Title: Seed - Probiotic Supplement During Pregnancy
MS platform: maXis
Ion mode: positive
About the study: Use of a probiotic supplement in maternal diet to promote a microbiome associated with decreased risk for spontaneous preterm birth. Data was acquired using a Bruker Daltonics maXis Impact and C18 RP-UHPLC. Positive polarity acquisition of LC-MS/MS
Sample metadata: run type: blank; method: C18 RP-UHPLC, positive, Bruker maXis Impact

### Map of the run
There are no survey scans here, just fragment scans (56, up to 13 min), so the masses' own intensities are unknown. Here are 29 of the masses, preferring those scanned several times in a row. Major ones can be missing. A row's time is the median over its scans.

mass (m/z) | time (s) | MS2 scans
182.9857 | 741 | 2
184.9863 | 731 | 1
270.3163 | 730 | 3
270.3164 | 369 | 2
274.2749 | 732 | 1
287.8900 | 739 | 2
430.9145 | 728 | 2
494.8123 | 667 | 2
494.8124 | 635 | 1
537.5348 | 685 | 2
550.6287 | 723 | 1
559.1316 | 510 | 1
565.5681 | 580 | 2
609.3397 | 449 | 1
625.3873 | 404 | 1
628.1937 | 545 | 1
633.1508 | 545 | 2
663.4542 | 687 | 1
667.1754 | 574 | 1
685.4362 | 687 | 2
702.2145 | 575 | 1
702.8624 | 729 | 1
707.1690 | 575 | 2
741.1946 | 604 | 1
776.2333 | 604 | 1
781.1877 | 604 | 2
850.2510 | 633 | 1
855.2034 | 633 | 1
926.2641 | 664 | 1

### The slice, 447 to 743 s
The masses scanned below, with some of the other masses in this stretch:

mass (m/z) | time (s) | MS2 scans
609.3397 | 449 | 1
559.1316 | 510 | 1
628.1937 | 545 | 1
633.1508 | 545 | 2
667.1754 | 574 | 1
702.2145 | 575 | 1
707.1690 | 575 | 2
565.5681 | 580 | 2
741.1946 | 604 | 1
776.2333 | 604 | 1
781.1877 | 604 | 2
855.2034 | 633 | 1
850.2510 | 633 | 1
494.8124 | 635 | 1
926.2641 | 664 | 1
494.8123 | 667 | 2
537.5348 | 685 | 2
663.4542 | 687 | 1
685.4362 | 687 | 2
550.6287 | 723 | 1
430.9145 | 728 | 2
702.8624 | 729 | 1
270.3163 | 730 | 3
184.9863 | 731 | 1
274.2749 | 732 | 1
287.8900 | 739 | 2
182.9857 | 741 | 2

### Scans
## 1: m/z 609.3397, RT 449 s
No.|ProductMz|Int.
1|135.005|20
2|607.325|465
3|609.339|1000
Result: Tentative composition C34H50NaO8+. A better scan would help confirm this.

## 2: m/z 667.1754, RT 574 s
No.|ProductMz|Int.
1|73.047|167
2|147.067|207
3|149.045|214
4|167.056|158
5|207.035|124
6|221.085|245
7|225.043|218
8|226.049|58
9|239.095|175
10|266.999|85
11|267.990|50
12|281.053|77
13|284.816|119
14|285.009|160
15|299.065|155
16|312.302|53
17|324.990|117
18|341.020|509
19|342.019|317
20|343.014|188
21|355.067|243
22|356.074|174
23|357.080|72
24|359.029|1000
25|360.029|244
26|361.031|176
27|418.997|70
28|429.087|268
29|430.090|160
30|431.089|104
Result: Reads as siloxane background ion. Confidence 0.95.

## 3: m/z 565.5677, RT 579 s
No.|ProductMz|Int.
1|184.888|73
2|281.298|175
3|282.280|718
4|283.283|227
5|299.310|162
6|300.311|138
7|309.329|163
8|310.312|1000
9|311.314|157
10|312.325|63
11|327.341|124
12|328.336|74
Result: [M+H]+ of C36H72N2O2; probably N-[2-(hexadecanoylamino)ethyl]octadecanamide, CCCCCCCCCCCCCCCCCC(=O)NCCNC(=O)CCCCCCCCCCCCCCC or a near isomer. Confidence 0.73.
Peaks:
281.298 C18H37N2+
282.280 C18H36NO+
309.329 C20H41N2+
310.312 C20H40NO+
312.325 C20H42NO+
327.341 C20H43N2O+

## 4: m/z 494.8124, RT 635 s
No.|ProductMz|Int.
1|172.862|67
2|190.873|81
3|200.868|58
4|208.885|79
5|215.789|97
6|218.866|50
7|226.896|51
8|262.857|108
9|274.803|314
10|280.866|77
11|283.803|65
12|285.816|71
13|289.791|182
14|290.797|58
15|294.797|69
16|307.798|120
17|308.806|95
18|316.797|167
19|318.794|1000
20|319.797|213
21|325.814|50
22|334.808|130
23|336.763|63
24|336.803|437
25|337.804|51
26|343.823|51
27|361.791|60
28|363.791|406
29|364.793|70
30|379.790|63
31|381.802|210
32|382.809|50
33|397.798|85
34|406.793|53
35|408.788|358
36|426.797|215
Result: Reads as inorganic or metal-containing ion. Confidence 0.80.

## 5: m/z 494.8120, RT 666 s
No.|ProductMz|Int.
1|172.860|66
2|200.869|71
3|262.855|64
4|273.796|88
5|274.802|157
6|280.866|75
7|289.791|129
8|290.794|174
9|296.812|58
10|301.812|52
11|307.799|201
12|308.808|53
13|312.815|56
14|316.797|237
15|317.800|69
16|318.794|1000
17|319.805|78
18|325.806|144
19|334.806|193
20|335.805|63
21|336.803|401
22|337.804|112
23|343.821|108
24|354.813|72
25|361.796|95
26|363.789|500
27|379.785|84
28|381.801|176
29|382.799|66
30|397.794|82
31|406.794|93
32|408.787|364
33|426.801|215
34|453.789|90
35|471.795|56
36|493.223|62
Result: Reads as inorganic or metal-containing ion. Confidence 0.80.

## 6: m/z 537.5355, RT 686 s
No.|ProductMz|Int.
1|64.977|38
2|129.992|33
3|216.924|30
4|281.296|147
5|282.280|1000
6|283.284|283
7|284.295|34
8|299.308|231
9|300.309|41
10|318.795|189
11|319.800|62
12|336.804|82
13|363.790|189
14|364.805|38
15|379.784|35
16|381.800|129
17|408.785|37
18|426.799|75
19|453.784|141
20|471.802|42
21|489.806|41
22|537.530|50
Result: Tentatively N-[2-(hexadecanoylamino)ethyl]hexadecanamide, CCCCCCCCCCCCCCCC(=O)NCCNC(=O)CCCCCCCCCCCCCCC or a related isomer (C34H68N2O2, [M+H]+). Confidence 0.65. Likely class: Fatty Acyls.
Peaks:
281.296 C18H37N2+
282.280 C18H36NO+
299.308 C18H39N2O+
537.530 C34H69N2O2+ (precursor)

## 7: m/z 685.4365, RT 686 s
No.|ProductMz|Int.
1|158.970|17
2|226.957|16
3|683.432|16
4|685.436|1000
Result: Ion formula C42H63NaO4P+; adduct and structure open. Another ion of the same compound would help confirm this.

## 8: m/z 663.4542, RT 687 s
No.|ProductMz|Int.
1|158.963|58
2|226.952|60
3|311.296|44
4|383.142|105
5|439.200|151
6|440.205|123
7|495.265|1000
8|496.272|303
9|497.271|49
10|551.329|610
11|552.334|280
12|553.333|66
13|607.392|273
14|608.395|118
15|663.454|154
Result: Tris(2,4-di-tert-butylphenyl)phosphate, C42H63O4P, [M+H]+, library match (level 2). SMILES CC(C)(C)c1ccc(OP(=O)(Oc2ccc(C(C)(C)C)cc2C(C)(C)C)Oc2ccc(C(C)(C)C)cc2C(C)(C)C)c(C(C)(C)C)c1.
Peaks:
383.142 C22H24O4P+
439.200 C26H32O4P+
495.265 C30H40O4P+
551.329 C34H48O4P+
607.392 C38H56O4P+ loss of C4H8
663.454 C42H64O4P+ (precursor)

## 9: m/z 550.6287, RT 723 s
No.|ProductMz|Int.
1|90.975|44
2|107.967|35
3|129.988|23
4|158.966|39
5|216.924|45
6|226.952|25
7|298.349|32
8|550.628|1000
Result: Reads as inorganic or metal-containing ion. Confidence 0.80.

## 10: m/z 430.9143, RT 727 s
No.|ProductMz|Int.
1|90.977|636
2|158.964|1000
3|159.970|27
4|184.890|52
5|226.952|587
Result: Reads as salt cluster ion. Confidence 0.80.

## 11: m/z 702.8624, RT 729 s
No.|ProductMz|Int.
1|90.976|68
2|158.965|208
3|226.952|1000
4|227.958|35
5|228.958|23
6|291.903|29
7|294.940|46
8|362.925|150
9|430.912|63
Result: Reads as salt cluster ion. Confidence 0.82.

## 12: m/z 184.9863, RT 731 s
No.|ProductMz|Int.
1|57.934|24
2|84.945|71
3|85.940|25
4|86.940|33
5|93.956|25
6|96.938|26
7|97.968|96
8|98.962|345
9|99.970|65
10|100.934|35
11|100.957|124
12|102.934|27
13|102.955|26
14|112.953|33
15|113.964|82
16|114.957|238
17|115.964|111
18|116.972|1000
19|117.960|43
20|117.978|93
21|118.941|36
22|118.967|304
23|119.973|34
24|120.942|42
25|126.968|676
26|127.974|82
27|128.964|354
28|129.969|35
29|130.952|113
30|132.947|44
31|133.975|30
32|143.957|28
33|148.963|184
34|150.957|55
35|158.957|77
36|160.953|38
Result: Reads as inorganic or metal-containing ion. Confidence 0.80.

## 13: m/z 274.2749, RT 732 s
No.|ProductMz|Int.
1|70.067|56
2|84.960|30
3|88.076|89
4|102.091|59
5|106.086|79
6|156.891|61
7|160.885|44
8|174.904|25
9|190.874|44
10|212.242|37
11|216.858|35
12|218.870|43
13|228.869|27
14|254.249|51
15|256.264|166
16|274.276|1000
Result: Ion formula C16H36NO2+; adduct and structure open.

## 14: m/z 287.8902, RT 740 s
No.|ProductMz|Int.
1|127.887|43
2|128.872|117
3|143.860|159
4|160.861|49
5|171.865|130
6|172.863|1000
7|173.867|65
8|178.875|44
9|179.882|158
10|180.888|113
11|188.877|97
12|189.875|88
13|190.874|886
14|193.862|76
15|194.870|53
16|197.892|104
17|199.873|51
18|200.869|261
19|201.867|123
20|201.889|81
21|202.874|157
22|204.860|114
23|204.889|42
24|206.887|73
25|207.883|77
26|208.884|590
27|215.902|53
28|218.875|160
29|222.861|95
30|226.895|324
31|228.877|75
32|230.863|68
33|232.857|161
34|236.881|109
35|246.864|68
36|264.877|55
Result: Reads as inorganic or metal-containing ion. Confidence 0.80.

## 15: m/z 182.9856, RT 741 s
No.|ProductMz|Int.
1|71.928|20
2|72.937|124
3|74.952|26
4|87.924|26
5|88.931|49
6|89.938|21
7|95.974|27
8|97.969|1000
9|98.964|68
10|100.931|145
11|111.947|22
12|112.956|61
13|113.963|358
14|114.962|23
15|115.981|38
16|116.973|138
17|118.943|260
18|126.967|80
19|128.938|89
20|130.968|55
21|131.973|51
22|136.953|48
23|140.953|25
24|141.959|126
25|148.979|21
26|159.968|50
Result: Reads as inorganic or metal-containing ion. Confidence 0.80.

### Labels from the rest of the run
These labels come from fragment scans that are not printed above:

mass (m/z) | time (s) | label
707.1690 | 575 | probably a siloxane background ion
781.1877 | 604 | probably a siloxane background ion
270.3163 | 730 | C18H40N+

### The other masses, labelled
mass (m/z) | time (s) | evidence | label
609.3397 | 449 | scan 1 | tentatively C34H50NaO8+
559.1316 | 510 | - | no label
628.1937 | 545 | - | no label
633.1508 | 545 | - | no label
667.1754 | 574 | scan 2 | probably a siloxane background ion
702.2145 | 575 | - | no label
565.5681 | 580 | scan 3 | likely N-[2-(hexadecanoylamino)ethyl]octadecanamide or an isomer, C36H72N2O2 [M+H]+, usually a lab contaminant
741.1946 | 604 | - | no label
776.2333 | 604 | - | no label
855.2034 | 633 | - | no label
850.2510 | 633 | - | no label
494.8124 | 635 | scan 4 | probably an inorganic or metal-containing ion
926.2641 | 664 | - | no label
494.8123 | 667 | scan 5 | probably an inorganic or metal-containing ion
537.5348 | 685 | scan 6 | tentatively N-[2-(hexadecanoylamino)ethyl]hexadecanamide or an isomer, C34H68N2O2 [M+H]+, usually a lab contaminant
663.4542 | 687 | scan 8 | putatively Tris(2,4-di-tert-butylphenyl)phosphate, C42H63O4P [M+H]+, usually a lab contaminant
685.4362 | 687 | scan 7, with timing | probably [M+Na]+ of the molecule that gives 663.4542 (putatively Tris(2,4-di-tert-butylphenyl)phosphate), usually a lab contaminant
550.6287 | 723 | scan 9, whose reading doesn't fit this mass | no label
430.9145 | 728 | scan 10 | probably a salt cluster ion
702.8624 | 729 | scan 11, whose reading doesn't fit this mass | no label
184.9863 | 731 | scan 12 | probably an inorganic or metal-containing ion
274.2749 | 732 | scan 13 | probably C16H36NO2+
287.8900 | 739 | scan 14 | probably an inorganic or metal-containing ion
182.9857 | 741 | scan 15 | probably an inorganic or metal-containing ion

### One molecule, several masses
- At 687 s, 2 masses probably come from one molecule, putatively Tris(2,4-di-tert-butylphenyl)phosphate (C42H63O4P), usually a lab contaminant: 663.4542 [M+H]+ and 685.4362 [M+Na]+.